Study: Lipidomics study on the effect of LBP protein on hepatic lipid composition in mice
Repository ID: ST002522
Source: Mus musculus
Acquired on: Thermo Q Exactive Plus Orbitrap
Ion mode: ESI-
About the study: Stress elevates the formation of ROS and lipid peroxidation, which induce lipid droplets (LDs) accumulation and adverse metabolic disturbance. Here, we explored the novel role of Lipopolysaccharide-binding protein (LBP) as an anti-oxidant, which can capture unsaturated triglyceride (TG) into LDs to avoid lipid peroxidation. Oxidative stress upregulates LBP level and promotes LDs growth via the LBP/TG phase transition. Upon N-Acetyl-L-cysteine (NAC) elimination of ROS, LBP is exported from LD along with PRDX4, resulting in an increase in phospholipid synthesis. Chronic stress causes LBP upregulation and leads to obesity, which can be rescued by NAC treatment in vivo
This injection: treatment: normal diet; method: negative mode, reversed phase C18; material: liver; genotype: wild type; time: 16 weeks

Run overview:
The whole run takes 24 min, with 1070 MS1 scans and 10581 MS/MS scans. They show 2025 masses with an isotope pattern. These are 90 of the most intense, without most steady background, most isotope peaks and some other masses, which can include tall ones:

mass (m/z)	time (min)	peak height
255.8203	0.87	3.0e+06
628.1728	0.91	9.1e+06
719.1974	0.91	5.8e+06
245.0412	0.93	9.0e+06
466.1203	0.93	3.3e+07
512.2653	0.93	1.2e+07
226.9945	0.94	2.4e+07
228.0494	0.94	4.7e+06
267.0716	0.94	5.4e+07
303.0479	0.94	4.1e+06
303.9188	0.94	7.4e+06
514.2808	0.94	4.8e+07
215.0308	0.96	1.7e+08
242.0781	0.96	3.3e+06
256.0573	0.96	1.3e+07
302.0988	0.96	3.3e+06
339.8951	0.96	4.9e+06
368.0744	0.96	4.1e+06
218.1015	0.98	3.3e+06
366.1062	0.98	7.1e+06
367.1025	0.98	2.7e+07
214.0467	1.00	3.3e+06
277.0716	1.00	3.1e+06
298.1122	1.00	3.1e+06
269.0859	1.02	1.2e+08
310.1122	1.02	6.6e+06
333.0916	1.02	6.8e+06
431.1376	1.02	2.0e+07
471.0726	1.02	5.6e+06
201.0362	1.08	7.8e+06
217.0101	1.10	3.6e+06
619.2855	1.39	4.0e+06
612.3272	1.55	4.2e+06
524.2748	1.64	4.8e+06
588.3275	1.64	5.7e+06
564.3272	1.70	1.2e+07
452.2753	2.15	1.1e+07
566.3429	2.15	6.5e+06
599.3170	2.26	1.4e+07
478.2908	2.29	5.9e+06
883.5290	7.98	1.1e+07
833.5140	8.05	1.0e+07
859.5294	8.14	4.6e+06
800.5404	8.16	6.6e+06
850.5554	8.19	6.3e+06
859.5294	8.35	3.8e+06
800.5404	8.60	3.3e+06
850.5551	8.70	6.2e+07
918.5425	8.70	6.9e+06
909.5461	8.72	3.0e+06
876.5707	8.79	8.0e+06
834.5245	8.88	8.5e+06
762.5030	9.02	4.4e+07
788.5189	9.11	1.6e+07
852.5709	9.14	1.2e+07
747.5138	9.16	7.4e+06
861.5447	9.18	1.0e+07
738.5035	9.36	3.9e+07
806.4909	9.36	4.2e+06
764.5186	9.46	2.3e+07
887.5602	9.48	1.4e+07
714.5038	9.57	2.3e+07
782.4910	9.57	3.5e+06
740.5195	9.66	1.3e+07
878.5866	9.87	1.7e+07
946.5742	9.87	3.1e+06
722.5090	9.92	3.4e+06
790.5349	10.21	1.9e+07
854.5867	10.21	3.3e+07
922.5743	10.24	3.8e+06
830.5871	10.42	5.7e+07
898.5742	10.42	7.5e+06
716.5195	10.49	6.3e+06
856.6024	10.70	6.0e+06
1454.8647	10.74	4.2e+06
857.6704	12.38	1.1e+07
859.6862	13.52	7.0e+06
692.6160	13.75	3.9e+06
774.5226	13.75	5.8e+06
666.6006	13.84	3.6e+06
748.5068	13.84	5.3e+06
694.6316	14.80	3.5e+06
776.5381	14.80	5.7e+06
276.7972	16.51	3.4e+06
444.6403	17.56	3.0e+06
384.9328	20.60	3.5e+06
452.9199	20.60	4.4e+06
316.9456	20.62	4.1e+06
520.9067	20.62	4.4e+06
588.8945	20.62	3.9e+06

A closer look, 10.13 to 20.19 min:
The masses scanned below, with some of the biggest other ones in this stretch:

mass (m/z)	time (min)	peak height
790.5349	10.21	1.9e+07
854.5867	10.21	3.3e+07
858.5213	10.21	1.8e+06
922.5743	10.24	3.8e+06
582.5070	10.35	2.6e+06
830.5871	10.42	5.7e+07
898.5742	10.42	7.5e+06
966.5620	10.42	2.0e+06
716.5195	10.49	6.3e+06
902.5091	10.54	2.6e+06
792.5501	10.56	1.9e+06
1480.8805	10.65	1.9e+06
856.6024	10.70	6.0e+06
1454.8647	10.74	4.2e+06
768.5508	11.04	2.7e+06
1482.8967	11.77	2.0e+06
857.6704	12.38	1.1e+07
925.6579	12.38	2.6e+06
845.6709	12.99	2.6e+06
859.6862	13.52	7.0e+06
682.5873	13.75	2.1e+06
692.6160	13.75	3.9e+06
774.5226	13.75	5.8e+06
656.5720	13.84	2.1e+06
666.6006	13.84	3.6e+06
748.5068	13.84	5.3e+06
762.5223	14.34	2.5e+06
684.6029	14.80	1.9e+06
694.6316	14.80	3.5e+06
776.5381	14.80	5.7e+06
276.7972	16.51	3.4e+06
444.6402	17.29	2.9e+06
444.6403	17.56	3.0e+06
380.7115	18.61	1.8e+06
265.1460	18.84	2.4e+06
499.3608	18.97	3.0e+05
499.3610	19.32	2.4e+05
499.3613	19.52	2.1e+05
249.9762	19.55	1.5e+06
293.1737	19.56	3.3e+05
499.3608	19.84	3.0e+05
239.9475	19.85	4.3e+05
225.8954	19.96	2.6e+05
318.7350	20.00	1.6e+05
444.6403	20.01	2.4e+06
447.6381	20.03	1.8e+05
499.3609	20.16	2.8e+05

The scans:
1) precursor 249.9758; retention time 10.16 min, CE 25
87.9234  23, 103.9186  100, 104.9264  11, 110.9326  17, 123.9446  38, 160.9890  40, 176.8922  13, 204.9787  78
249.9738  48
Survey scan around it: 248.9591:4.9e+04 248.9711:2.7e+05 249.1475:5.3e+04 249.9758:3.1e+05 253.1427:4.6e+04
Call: Reads as inorganic or metal-containing ion.

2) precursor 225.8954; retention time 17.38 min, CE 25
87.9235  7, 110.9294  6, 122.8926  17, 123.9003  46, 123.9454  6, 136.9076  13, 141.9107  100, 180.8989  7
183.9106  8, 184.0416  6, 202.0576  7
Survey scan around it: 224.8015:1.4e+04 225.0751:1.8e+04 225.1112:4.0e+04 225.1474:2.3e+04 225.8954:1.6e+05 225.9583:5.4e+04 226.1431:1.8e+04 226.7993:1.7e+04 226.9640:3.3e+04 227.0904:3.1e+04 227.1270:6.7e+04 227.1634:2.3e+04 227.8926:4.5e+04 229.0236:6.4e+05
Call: Reads as inorganic or metal-containing ion.

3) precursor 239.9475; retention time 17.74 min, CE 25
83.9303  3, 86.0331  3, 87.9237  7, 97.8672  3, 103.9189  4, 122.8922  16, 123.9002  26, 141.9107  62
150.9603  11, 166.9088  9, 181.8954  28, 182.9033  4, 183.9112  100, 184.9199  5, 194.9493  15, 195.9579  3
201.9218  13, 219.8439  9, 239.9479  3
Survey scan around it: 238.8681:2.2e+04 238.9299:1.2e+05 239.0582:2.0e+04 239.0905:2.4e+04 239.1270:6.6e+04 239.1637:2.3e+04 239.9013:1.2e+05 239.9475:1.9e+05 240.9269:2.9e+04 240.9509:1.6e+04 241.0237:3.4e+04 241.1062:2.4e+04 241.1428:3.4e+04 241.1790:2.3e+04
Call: Reads as inorganic or metal-containing ion.

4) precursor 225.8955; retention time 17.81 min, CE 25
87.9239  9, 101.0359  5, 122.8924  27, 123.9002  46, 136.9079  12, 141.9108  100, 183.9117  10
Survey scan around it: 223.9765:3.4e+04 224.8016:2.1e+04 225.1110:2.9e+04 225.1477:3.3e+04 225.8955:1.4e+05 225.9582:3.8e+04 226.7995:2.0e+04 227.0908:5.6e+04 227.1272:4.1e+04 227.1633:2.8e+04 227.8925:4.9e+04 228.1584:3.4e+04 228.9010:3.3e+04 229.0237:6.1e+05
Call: Reads as inorganic or metal-containing ion.

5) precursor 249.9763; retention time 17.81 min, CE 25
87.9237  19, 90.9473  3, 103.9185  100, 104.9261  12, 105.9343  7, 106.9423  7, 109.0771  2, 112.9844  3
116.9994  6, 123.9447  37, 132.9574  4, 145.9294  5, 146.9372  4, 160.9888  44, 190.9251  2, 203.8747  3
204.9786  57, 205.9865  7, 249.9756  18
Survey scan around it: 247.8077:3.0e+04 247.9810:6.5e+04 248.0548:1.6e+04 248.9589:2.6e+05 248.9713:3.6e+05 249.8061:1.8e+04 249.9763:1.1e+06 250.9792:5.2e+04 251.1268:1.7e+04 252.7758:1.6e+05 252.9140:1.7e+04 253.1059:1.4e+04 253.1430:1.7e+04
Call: Reads as inorganic or metal-containing ion.

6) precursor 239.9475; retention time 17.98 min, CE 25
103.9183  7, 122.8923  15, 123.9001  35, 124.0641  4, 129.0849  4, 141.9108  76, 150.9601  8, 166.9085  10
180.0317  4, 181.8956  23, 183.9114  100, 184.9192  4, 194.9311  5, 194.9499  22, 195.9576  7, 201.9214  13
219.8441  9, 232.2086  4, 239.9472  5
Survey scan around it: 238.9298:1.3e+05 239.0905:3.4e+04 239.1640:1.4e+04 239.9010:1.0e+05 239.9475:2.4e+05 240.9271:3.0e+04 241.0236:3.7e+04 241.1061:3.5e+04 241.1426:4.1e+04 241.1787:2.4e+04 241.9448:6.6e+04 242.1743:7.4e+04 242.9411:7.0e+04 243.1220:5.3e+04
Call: Reads as inorganic or metal-containing ion.

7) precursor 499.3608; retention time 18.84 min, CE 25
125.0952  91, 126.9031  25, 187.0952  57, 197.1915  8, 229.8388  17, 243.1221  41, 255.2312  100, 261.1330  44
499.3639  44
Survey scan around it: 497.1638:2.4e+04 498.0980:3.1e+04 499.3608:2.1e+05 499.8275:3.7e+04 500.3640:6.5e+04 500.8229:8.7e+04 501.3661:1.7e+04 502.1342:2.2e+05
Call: Ion formula C28H51O7-; adduct and structure open. Class: Glycerolipids.
Fragment ions:
125.0952: C8H13O-
187.0952: C9H15O4-
243.1221: C12H19O5-
255.2312: C16H31O2-
261.1330: C12H21O6-
499.3639: precursor

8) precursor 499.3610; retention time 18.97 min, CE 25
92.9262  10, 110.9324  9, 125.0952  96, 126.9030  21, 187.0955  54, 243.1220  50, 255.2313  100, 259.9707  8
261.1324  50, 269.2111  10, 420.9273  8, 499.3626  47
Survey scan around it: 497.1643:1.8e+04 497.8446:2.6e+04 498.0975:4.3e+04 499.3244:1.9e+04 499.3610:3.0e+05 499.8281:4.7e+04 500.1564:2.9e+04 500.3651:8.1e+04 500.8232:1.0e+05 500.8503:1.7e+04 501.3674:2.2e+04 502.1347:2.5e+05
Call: Ion formula C28H51O7-; adduct and structure open. Class: Glycerolipids.
Fragment ions:
125.0952: C8H13O-
187.0955: C9H15O4-
243.1220: C12H19O5-
255.2313: C16H31O2-
261.1324: C12H21O6-
269.2111: C16H29O3-
499.3626: precursor

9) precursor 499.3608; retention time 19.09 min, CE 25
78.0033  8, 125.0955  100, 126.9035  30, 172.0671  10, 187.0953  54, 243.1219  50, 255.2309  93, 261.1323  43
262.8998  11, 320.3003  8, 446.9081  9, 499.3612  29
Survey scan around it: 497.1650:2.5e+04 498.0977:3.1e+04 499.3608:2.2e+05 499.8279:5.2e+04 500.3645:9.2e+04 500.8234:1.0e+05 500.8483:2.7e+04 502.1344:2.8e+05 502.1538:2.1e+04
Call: Ion formula C28H51O7-; adduct and structure open. Class: Glycerolipids.
Fragment ions:
125.0955: C8H13O-
187.0953: C9H15O4-
243.1219: C12H19O5-
255.2309: C16H31O2-
261.1323: C12H21O6-
499.3612: precursor

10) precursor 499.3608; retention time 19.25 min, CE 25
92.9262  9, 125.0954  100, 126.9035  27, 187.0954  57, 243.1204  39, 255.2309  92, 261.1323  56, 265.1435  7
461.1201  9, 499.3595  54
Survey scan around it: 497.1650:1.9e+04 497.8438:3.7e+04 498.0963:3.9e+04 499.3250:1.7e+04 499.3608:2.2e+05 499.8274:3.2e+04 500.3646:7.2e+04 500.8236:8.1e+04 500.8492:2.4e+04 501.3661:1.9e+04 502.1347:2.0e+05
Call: Ion formula C28H51O7-; adduct and structure open. Class: Glycerolipids.
Fragment ions:
125.0954: C8H13O-
187.0954: C9H15O4-
255.2309: C16H31O2-
261.1323: C12H21O6-
499.3595: precursor

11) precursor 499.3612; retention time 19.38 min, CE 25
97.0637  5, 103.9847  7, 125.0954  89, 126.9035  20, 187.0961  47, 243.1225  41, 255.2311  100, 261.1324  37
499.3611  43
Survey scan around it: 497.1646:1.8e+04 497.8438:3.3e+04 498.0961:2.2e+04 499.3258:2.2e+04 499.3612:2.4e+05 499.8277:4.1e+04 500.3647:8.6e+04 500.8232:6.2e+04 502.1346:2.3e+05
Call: Ion formula C28H51O7-; adduct and structure open. Class: Glycerolipids.
Fragment ions:
125.0954: C8H13O-
187.0961: C9H15O4-
243.1225: C12H19O5-
255.2311: C16H31O2-
261.1324: C12H21O6-
499.3611: precursor

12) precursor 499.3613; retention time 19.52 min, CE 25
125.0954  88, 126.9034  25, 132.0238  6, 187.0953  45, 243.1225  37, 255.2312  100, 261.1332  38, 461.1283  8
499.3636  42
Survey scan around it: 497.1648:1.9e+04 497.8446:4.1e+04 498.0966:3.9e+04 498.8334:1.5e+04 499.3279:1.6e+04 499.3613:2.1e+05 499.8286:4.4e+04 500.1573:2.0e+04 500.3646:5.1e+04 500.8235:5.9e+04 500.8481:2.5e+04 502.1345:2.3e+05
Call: Ion formula C28H51O7-; adduct and structure open. Class: Glycerolipids.
Fragment ions:
125.0954: C8H13O-
187.0953: C9H15O4-
243.1225: C12H19O5-
255.2312: C16H31O2-
261.1332: C12H21O6-
499.3636: precursor

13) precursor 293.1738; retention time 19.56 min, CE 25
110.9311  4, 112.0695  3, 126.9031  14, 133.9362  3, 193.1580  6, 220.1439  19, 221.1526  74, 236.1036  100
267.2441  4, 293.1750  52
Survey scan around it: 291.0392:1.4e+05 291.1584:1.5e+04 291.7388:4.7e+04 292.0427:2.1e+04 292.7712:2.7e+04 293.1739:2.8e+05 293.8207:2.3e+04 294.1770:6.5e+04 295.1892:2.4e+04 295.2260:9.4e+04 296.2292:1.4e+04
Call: Likely formula C17H26O4 ([M-H]-, ion C17H25O4-).
Fragment ions:
193.1580: C13H21O-
221.1526: C14H21O2- loss of C3H4O2
236.1036: C13H16O4-•
293.1750: precursor
Candidates for C17H26O4 [M-H]-, with the chance of each:
CC(C)(C)C1=CC(O)(CCC(=O)O)C=C(C(C)(C)C)C1=O, p=0.36
CCOC(=O)C1=CC(O)(C(C)(C)C)C(=O)C(C(C)(C)C)=C1, p=0.04
(3,5-ditert-butyl-4-hydroxyphenyl) 3-hydroxypropanoate, CC(C)(C)c1cc(OC(=O)CCO)cc(C(C)(C)C)c1O, p=0.04
not listed, p=0.56

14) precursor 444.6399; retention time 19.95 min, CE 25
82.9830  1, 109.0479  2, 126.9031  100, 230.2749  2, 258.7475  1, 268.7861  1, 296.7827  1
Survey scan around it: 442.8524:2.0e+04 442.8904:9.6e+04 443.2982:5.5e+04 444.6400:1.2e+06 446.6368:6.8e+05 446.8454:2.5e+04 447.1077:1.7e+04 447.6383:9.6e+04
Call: Reads as inorganic or metal-containing ion. This scan alone may not settle the call.

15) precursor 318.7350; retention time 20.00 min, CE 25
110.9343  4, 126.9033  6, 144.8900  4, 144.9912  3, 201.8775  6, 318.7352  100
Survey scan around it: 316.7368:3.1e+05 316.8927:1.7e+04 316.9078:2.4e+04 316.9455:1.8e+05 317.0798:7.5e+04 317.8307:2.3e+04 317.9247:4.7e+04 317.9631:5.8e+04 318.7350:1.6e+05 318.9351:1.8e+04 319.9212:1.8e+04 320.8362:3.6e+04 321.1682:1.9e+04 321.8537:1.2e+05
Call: Reads as inorganic or metal-containing ion.

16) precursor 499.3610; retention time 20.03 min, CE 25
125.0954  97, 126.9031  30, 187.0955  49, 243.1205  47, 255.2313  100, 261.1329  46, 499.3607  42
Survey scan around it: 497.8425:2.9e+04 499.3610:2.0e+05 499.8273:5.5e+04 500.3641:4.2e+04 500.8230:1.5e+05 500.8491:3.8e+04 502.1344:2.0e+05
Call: Ion formula C28H51O7-; adduct and structure open. Class: Glycerolipids.
Fragment ions:
125.0954: C8H13O-
187.0955: C9H15O4-
255.2313: C16H31O2-
261.1329: C12H21O6-
499.3607: precursor

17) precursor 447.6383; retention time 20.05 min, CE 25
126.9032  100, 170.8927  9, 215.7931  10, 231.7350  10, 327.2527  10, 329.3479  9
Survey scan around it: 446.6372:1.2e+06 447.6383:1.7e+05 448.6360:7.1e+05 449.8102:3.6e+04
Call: Reads as inorganic or metal-containing ion.

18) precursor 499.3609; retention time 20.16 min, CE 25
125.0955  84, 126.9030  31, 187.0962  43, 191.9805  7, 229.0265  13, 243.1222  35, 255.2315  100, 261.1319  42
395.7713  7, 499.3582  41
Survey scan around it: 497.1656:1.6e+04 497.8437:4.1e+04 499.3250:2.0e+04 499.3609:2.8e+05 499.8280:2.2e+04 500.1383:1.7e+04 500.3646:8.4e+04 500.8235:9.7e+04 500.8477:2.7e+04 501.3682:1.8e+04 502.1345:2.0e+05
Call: Ion formula C28H51O7-; adduct and structure open. Class: Glycerolipids.
Fragment ions:
125.0955: C8H13O-
187.0962: C9H15O4-
243.1222: C12H19O5-
255.2315: C16H31O2-
261.1319: C12H21O6-
499.3582: precursor

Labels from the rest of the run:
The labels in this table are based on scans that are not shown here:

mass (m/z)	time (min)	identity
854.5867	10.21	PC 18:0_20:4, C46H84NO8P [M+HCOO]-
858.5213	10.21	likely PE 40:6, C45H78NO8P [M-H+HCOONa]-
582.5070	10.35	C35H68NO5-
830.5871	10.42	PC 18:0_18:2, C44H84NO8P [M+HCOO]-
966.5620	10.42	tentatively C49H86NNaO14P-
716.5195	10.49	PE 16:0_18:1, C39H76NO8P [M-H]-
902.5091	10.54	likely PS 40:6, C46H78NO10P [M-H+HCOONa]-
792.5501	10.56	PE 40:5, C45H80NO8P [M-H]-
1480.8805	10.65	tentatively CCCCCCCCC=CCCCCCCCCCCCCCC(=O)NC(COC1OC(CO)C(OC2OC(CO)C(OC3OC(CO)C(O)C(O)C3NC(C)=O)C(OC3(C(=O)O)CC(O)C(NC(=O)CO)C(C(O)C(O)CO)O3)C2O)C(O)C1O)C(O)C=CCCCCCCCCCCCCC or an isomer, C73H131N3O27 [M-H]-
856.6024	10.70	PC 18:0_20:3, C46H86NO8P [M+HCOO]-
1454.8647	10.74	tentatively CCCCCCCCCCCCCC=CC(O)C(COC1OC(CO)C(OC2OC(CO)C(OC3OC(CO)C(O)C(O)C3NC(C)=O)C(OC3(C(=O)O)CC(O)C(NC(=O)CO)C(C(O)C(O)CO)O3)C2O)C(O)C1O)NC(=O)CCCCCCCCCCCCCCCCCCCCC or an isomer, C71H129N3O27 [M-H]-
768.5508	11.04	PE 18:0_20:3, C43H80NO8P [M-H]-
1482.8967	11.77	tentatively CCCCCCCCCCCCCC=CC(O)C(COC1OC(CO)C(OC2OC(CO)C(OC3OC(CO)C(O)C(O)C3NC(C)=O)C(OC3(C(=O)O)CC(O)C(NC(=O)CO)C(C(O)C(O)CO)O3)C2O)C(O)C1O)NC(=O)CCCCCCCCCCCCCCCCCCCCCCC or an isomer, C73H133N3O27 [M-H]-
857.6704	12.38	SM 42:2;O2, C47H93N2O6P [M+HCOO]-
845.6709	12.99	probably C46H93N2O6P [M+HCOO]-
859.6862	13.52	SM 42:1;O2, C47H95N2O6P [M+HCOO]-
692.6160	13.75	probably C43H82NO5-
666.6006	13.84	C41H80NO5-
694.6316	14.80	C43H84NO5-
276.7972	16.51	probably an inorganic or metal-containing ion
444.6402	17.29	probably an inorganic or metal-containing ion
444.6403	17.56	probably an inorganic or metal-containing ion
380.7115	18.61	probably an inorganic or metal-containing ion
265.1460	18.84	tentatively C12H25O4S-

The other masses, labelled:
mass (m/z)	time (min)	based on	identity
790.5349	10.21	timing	probably [M-H]- of the molecule that gives 858.5213 (likely PE 40:6)
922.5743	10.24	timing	probably [M+HCOO+HCOONa]- of the molecule that gives 854.5867 (PC 18:0_20:4)
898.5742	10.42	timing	probably [M+HCOO+HCOONa]- of the molecule that gives 830.5871 (PC 18:0_18:2)
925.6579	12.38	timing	probably [M+HCOO+HCOONa]- of the molecule that gives 857.6704 (SM 42:2;O2)
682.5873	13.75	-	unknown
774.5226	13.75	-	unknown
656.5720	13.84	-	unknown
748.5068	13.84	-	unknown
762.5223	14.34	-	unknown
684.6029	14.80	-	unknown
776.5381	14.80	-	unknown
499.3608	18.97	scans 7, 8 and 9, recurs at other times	C28H51O7- (perhaps background, or a peak's tail)
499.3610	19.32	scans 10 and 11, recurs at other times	C28H51O7- (perhaps background, or a peak's tail)
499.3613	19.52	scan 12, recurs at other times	C28H51O7- (perhaps background, or a peak's tail)
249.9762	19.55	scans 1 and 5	probably an inorganic or metal-containing ion
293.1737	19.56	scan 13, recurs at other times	probably C17H26O4 [M-H]- (perhaps background, or a peak's tail)
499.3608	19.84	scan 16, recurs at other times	C28H51O7- (perhaps background, or a peak's tail)
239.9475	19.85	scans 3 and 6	probably an inorganic or metal-containing ion
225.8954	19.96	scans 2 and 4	probably an inorganic or metal-containing ion
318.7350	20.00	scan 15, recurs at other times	probably an inorganic or metal-containing ion (perhaps background, or a peak's tail)
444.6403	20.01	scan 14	probably an inorganic or metal-containing ion
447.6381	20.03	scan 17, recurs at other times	probably an inorganic or metal-containing ion (perhaps background, or a peak's tail)
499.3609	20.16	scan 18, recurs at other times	C28H51O7- (perhaps background, or a peak's tail)

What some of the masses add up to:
- At 10.21 min, 2 masses probably come from one molecule, PC 18:0_20:4 (C46H84NO8P): 854.5867 [M+HCOO]- and 922.5743 [M+HCOO+HCOONa]-.
- At 10.21 min, 2 masses probably come from one molecule, likely PE 40:6 (C45H78NO8P): 858.5213 [M-H+HCOONa]- and 790.5349 [M-H]-.
- At 10.42 min, 2 masses probably come from one molecule, PC 18:0_18:2 (C44H84NO8P): 830.5871 [M+HCOO]- and 898.5742 [M+HCOO+HCOONa]-.
- At 12.38 min, 2 masses probably come from one molecule, SM 42:2;O2 (C47H93N2O6P): 857.6704 [M+HCOO]- and 925.6579 [M+HCOO+HCOONa]-.